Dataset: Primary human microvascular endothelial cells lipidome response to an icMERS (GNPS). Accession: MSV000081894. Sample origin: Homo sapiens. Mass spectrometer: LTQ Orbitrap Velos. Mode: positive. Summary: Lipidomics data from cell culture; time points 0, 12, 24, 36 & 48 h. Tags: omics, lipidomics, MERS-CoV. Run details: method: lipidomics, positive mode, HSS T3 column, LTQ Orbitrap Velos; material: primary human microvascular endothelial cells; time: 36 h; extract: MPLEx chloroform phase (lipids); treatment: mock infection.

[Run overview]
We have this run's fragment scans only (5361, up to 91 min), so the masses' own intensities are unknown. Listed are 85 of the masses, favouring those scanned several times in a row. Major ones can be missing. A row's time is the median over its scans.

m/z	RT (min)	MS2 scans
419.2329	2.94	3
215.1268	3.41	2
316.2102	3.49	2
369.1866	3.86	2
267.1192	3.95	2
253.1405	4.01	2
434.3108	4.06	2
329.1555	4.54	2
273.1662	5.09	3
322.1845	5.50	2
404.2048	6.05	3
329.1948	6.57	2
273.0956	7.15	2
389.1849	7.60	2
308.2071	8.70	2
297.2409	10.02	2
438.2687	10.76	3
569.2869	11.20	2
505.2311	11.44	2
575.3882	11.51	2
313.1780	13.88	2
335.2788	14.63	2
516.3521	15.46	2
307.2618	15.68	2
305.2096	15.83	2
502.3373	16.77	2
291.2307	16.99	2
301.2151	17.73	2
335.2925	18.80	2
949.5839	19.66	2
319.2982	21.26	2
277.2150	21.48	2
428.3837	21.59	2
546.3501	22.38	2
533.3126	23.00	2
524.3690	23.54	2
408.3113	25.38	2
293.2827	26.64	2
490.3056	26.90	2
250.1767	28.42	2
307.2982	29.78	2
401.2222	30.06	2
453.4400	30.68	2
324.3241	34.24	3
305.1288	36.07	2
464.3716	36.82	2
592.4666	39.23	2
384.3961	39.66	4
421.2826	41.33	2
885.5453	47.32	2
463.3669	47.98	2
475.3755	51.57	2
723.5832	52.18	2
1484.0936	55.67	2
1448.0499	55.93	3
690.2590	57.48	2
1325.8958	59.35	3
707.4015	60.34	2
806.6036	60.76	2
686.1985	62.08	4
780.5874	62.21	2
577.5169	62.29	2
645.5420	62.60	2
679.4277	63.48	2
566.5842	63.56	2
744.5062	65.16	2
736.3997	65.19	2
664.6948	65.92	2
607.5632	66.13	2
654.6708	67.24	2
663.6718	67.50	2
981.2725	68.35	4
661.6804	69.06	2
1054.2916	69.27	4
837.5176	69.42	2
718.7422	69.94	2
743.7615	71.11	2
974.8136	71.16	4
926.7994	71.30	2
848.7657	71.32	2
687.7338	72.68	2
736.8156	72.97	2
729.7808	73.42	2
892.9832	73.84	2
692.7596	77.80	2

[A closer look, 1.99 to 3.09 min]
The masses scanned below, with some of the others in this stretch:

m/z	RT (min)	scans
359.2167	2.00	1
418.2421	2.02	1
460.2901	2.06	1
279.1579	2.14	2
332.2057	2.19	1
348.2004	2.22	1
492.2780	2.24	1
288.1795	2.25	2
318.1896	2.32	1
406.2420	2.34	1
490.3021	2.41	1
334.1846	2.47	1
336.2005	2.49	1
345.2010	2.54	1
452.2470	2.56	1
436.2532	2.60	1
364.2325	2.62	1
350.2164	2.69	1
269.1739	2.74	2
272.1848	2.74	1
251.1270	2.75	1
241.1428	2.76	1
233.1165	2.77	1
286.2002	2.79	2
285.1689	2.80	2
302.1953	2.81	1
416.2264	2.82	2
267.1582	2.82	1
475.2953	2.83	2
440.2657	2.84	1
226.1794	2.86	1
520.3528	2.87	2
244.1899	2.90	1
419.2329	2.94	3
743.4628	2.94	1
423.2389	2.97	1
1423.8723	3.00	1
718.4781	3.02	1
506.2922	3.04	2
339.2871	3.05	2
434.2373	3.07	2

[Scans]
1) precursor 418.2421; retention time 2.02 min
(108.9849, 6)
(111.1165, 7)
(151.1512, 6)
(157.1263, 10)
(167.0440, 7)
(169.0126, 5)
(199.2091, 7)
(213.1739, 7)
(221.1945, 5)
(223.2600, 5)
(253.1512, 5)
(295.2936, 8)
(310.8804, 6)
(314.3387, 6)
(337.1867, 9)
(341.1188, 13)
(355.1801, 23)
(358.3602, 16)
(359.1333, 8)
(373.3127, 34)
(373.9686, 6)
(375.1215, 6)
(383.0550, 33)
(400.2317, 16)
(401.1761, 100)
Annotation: Mass differences fit H2O to 400.2317. Fragments with one fitting formula: 111.1165 C8H15+.

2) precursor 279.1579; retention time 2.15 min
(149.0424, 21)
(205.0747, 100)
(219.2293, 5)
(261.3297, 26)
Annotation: Ion formula C16H23O4+; adduct and structure open. A better scan would help confirm this. Some main peaks are unassigned, so the spectrum may be mixed.

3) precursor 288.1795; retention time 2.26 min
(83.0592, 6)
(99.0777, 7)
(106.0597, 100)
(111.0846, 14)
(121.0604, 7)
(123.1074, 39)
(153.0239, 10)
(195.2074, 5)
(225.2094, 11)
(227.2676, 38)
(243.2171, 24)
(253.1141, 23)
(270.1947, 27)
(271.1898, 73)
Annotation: Ion formula probably C14H26NO5+. A better scan would help confirm this. Some main peaks are unassigned, so the spectrum may be mixed.

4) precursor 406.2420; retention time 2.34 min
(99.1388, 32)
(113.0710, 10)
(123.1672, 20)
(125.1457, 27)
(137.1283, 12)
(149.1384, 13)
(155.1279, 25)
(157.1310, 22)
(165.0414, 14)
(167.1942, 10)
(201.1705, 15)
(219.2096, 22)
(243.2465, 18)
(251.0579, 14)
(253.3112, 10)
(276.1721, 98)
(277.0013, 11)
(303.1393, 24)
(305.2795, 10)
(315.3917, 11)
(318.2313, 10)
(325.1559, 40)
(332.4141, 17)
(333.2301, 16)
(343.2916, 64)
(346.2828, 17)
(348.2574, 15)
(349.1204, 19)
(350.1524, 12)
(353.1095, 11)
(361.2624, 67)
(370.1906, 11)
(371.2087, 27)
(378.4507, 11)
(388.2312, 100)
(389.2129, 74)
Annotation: Mass differences fit H2O to 388.2312. Fragments with one fitting formula: 155.1279 C7H15N4+, 149.1384 C5H17N4O+, 113.0710 C5H9N2O+.

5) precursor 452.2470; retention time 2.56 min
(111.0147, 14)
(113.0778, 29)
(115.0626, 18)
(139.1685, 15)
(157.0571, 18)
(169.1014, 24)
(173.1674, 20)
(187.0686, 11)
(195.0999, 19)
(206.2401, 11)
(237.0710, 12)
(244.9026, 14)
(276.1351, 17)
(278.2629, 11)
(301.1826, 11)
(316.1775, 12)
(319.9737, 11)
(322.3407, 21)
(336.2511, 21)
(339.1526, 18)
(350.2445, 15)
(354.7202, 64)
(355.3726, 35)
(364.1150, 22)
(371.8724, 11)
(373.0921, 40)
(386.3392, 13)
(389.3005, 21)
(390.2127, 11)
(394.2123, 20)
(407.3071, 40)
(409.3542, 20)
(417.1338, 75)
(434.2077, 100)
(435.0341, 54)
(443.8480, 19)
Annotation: Fragments with one fitting formula: 169.1014 C13H13+.

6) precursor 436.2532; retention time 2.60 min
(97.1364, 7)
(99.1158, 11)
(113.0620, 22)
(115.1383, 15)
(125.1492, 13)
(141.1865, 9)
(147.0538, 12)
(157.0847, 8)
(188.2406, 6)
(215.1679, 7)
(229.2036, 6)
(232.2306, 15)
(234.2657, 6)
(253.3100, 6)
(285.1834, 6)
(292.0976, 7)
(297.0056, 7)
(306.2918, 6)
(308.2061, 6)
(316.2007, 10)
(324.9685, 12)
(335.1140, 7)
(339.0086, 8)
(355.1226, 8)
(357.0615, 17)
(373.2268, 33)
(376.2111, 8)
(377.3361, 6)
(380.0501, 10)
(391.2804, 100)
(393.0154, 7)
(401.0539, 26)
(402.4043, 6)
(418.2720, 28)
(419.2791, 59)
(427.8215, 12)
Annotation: Fragments with one fitting formula: 99.1158 C7H15+.

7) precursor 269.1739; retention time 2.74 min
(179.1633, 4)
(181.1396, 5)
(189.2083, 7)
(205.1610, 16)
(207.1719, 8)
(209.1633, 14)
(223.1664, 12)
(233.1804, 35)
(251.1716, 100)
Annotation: Ion formula C15H25O4+; adduct and structure open. A better scan would help confirm this. Some main peaks are unassigned, so the spectrum may be mixed.

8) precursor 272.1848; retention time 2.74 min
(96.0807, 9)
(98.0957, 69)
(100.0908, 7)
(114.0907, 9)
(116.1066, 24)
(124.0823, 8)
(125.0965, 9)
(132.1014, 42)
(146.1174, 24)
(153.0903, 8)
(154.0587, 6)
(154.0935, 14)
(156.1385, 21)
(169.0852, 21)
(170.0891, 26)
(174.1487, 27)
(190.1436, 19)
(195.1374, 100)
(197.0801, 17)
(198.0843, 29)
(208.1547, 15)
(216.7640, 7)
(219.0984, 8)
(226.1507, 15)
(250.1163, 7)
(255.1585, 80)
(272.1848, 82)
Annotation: Ion formula C14H26NO4+; adduct and structure open.
Peaks:
125.0965: C8H13O+ loss of C6H13NO3
153.0903: C9H13O2+ loss of C5H13NO2
156.1385: C9H18NO+ loss of C5H8O3
169.0852: C9H13O3+ loss of C5H13NO
174.1487: C9H20NO2+ loss of C5H6O2
190.1436: C9H20NO3+ loss of C5H6O
195.1374: C12H19O2+ loss of C2H7NO2
255.1585: C14H23O4+ loss of NH3
272.1848: precursor

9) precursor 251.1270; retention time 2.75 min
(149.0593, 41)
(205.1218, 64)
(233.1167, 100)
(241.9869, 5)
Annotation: C14H19O4+; most likely C14H18O4 as [M+H]+. No structure assigned. Likely class: Organooxygen compounds.
Peaks:
149.0593: C9H9O2+ loss of C5H10O2
205.1218: C13H17O2+ loss of CH2O2
233.1167: C14H17O3+ loss of H2O
Ranked candidates for C14H18O4 [M+H]+:
0.22 5-(4-ethoxyphenyl)-3-methyl-5-oxopentanoic acid, CCOc1ccc(C(=O)CC(C)CC(=O)O)cc1
0.17 6-(4-ethoxyphenyl)-6-oxohexanoic acid, CCOc1ccc(C(=O)CCCCC(=O)O)cc1
0.61 not listed

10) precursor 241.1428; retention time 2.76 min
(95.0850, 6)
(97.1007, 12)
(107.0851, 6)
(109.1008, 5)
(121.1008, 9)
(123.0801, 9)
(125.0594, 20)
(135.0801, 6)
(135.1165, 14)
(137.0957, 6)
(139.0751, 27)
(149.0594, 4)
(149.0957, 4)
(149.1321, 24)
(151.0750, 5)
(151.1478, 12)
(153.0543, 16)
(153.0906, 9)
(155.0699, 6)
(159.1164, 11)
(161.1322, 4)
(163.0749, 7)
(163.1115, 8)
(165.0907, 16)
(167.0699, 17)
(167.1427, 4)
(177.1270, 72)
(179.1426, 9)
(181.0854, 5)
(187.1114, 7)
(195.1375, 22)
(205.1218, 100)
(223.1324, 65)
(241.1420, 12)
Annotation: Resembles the [M+H]+ spectrum of 11a-Hydroxy-4,4,9-trimethyl-9-vinyl-1,2,3,4,9,10,11,11a-octahydrodibenzo[c,e]oxepine-5,7-dione (C=CC1(C)C=C2C(=O)OC(=O)C3=C(CCCC3(C)C)C2(O)CC1, m/z 317.1747); the precursor differs by -C6H4. 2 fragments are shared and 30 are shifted. Formula C13H20O4, [M+H]+. Treat the relationship as a lead only.
Peaks:
95.0850: C7H11+ loss of C6H10O4
107.0851: C8H11+ loss of C5H10O4
109.1008: C8H13+ loss of C5H8O4
121.1008: C9H13+ loss of C4H8O4
123.0801: C8H11O+ loss of C5H10O3
125.0594: C7H9O2+ loss of C6H12O2
135.0801: C9H11O+ loss of C4H10O3
135.1165: C10H15+ loss of C3H6O4
137.0957: C9H13O+ loss of C4H8O3
139.0751: C8H11O2+ loss of C5H10O2
149.0957: C10H13O+ loss of C3H8O3
149.1321: C11H17+ loss of C2H4O4
151.1478: C11H19+ loss of C2H2O4
159.1164: C12H15+
161.1322: C12H17+ loss of CH4O4
163.0749: C10H11O2+
163.1115: C11H15O+ loss of C2H6O3
165.0907: C10H13O2+ loss of C3H8O2
167.0699: C9H11O3+ loss of C4H10O
167.1427: C11H19O+ loss of C2H2O3
177.1270: C12H17O+ loss of CH2O2 + H2O
179.1426: C12H19O+ loss of CH2O3
195.1375: C12H19O2+ loss of CH2O2
205.1218: C13H17O2+ loss of 2 H2O
223.1324: C13H19O3+ loss of H2O
241.1420: precursor

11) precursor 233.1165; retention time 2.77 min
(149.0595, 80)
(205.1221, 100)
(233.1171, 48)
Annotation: Comes out with scan 9, and the two masses fit one molecule, C14H18O4, as [M+H]+ there and [M+H-H2O]+ here. [M+H-H2O]+ of C14H18O4; a weak lead is 5-(4-ethoxyphenyl)-3-methyl-5-oxopentanoic acid, CCOc1ccc(C(=O)CC(C)CC(=O)O)cc1 or something close to it. Likely class: Organooxygen compounds.
Peaks:
149.0595: C9H9O2+ loss of C5H8O
205.1221: C13H17O2+ loss of CO
233.1171: precursor
Ranked candidates for C14H18O4 [M+H-H2O]+:
0.30 5-(4-ethoxyphenyl)-3-methyl-5-oxopentanoic acid, CCOc1ccc(C(=O)CC(C)CC(=O)O)cc1
0.70 not listed

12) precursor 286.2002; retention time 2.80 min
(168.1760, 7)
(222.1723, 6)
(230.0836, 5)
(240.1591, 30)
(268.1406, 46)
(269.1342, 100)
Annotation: Ion formula probably C15H28NO4+. A better scan would help confirm this. Some main peaks are unassigned, so the spectrum may be mixed.

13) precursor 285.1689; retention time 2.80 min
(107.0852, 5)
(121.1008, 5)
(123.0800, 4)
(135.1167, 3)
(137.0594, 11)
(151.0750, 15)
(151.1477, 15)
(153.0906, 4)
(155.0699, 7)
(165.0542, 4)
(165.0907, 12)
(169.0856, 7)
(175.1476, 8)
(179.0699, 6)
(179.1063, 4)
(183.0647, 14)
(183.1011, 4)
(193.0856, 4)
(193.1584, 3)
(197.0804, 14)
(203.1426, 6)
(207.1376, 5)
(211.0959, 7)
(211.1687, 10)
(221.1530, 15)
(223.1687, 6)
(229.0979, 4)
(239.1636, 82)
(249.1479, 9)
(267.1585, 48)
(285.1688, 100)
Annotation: C15H25O5+; most likely C15H24O5 as [M+H]+. No structure assigned.
Peaks:
107.0852: C8H11+ loss of C7H14O5
121.1008: C9H13+ loss of C6H12O5
123.0800: C8H11O+ loss of C7H14O4
135.1167: C10H15+ loss of C5H10O5
137.0594: C8H9O2+ loss of C7H16O3
151.0750: C9H11O2+ loss of C6H14O3
151.1477: C11H19+ loss of C4H6O5
153.0906: C9H13O2+ loss of C6H12O3
155.0699: C8H11O3+ loss of C7H14O2
165.0907: C10H13O2+ loss of C5H12O3
169.0856: C9H13O3+ loss of C6H12O2
175.1476: C13H19+ loss of C2H6O5
179.1063: C11H15O2+ loss of C4H10O3
183.0647: C9H11O4+ loss of C6H14O
183.1011: C10H15O3+ loss of C5H10O2
193.1584: C13H21O+ loss of C2H4O4
197.0804: C10H13O4+ loss of C5H12O
203.1426: C14H19O+
207.1376: C13H19O2+ loss of C2H6O3
211.0959: C11H15O4+ loss of C4H10O
211.1687: C13H23O2+ loss of C2H2O3
221.1530: C14H21O2+ loss of CH2O2 + H2O
223.1687: C14H23O2+ loss of CH2O3
239.1636: C14H23O3+ loss of CH2O2
249.1479: C15H21O3+ loss of 2 H2O
267.1585: C15H23O4+ loss of H2O
285.1688: precursor

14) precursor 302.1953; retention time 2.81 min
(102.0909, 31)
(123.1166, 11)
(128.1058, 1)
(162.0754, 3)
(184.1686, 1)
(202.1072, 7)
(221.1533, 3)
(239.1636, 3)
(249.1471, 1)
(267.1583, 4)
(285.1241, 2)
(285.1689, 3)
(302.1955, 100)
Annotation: Appears at about the same time as scan 13, and together they fit one molecule, C15H24O5, as [M+H]+ there and [M+NH4]+ here. So this ion is probably C15H28NO5+.
Peaks:
102.0909: C5H12NO+
123.1166: C9H15+ loss of C6H13NO5
128.1058: C7H14NO+ loss of C8H14O4
162.0754: C6H12NO4+ loss of C9H16O
184.1686: C11H22NO+ loss of C4H6O4
202.1072: C9H16NO4+ loss of C6H12O
221.1533: C14H21O2+
239.1636: C14H23O3+ loss of CH5NO2
249.1471: C15H21O3+ loss of 2 H2O + NH3
267.1583: C15H23O4+ loss of H2O + NH3
285.1689: C15H25O5+ loss of NH3
302.1955: precursor

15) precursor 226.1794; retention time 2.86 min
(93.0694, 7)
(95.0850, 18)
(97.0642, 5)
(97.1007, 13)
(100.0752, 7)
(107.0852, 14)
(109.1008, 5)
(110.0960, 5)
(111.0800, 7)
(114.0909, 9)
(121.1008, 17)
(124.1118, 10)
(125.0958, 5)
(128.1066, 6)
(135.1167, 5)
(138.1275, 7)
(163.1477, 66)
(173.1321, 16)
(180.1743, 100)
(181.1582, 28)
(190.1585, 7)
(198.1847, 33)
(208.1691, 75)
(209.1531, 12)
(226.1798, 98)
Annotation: Ion formula C13H24NO2+; adduct and structure open.
Peaks:
93.0694: C7H9+ loss of C6H15NO2
95.0850: C7H11+ loss of C6H13NO2
97.0642: C6H9O+ loss of C7H15NO
97.1007: C7H13+ loss of C6H11NO2
100.0752: C5H10NO+ loss of C8H14O
107.0852: C8H11+ loss of C5H13NO2
109.1008: C8H13+ loss of C5H11NO2
110.0960: C7H12N+ loss of C6H12O2
111.0800: C7H11O+ loss of C6H13NO
114.0909: C6H12NO+ loss of C7H12O
121.1008: C9H13+ loss of C4H11NO2
124.1118: C8H14N+ loss of C5H10O2
125.0958: C8H13O+ loss of C5H11NO
128.1066: C7H14NO+ loss of C6H10O
135.1167: C10H15+ loss of C3H9NO2
138.1275: C9H16N+ loss of C4H8O2
163.1477: C12H19+ loss of CH5NO2
173.1321: C13H17+ loss of 2 H2O + NH3
180.1743: C12H22N+ loss of CH2O2
181.1582: C12H21O+ loss of CH3NO
190.1585: C13H20N+ loss of 2 H2O
198.1847: C12H24NO+ loss of CO
208.1691: C13H22NO+ loss of H2O
209.1531: C13H21O2+ loss of NH3
226.1798: precursor

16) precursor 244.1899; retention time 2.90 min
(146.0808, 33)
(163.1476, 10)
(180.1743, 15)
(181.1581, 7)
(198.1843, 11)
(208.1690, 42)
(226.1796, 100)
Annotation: C13H26NO3+; most likely C13H25NO3 as [M+H]+. No structure assigned.
Peaks:
146.0808: C6H12NO3+ loss of C7H14
163.1476: C12H19+
180.1743: C12H22N+ loss of CH2O2 + H2O
181.1581: C12H21O+ loss of CH5NO2
198.1843: C12H24NO+ loss of CH2O2
208.1690: C13H22NO+ loss of 2 H2O
226.1796: C13H24NO2+ loss of H2O

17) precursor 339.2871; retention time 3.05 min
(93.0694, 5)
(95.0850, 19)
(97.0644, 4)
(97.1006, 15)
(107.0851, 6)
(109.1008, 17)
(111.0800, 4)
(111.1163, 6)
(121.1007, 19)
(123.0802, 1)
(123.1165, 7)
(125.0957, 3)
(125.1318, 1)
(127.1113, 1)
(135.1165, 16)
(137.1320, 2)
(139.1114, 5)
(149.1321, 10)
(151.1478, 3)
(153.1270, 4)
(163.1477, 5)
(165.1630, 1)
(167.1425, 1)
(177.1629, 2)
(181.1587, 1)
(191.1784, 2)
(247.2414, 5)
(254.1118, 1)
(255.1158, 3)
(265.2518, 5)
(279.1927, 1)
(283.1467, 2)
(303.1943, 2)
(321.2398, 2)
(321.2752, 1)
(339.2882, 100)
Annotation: Ion formula C21H39O3+; adduct and structure open.
Peaks:
93.0694: C7H9+
95.0850: C7H11+
97.0644: C6H9O+
97.1006: C7H13+
107.0851: C8H11+
109.1008: C8H13+
111.0800: C7H11O+
111.1163: C8H15+
121.1007: C9H13+
123.0802: C8H11O+
123.1165: C9H15+
125.0957: C8H13O+
125.1318: C9H17+
127.1113: C8H15O+
135.1165: C10H15+
137.1320: C10H17+
139.1114: C9H15O+
149.1321: C11H17+ loss of C10H22O3
151.1478: C11H19+ loss of C10H20O3
153.1270: C10H17O+ loss of C11H22O2
163.1477: C12H19+ loss of C9H20O3
165.1630: C12H21+ loss of C9H18O3
167.1425: C11H19O+ loss of C10H20O2
177.1629: C13H21+ loss of C8H18O3
181.1587: C12H21O+ loss of C9H18O2
191.1784: C14H23+ loss of C7H16O3
247.2414: C18H31+ loss of C3H8O3
265.2518: C18H33O+ loss of C3H6O2
339.2882: precursor

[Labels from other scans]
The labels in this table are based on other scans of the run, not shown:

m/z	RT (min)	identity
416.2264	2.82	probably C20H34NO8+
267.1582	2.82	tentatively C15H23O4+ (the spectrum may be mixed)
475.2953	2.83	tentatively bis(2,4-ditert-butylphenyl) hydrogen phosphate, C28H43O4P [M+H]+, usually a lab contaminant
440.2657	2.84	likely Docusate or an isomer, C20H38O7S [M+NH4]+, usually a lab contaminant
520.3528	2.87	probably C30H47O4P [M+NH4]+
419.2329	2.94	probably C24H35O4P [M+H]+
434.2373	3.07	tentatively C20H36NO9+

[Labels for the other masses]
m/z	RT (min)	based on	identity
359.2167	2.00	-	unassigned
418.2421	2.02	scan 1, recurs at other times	unassigned (perhaps background, or a peak's tail)
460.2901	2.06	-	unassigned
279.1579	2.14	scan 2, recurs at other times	probably C16H23O4+ (the spectrum may be mixed) (perhaps background, or a peak's tail)
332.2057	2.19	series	probably a PEG-type polymer or detergent, one of a series with steps of C2H4O
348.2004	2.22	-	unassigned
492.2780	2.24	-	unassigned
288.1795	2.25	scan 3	tentatively C14H26NO5+ (the spectrum may be mixed), in a PEG-type series, so probably a contaminant
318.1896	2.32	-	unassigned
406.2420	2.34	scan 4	unassigned
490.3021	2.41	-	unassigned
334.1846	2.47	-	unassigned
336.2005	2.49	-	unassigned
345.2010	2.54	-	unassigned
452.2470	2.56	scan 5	unassigned
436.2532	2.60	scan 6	unassigned
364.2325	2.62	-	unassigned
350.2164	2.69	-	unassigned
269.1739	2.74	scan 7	probably C15H25O4+ (the spectrum may be mixed)
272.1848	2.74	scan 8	C14H26NO4+
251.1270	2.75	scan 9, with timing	probably [M+H]+ of the molecule that gives 233.1165 (C14H18O4)
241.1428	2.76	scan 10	probably C13H20O4 [M+H]+
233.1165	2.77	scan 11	tentatively 5-(4-ethoxyphenyl)-3-methyl-5-oxopentanoic acid or an isomer, C14H18O4 [M+H-H2O]+
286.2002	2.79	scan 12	tentatively C15H28NO4+ (the spectrum may be mixed)
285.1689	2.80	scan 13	probably C15H24O5 [M+H]+
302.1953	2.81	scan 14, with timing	probably [M+NH4]+ of the molecule that gives 285.1689 (C15H24O5)
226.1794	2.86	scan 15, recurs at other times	C13H24NO2+ (perhaps background, or a peak's tail)
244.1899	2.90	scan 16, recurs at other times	probably C13H25NO3 [M+H]+ (perhaps background, or a peak's tail)
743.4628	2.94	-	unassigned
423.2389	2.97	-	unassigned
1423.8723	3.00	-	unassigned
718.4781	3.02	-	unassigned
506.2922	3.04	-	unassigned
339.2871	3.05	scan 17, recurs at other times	C21H39O3+ (perhaps background, or a peak's tail)

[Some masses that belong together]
- At 2.77 min, 2 masses probably come from one molecule, tentatively 5-(4-ethoxyphenyl)-3-methyl-5-oxopentanoic acid or an isomer (C14H18O4): 233.1165 [M+H-H2O]+ and 251.1270 [M+H]+.
- At 2.80 min, 2 masses probably come from one molecule, C15H24O5: 285.1689 [M+H]+ and 302.1953 [M+NH4]+.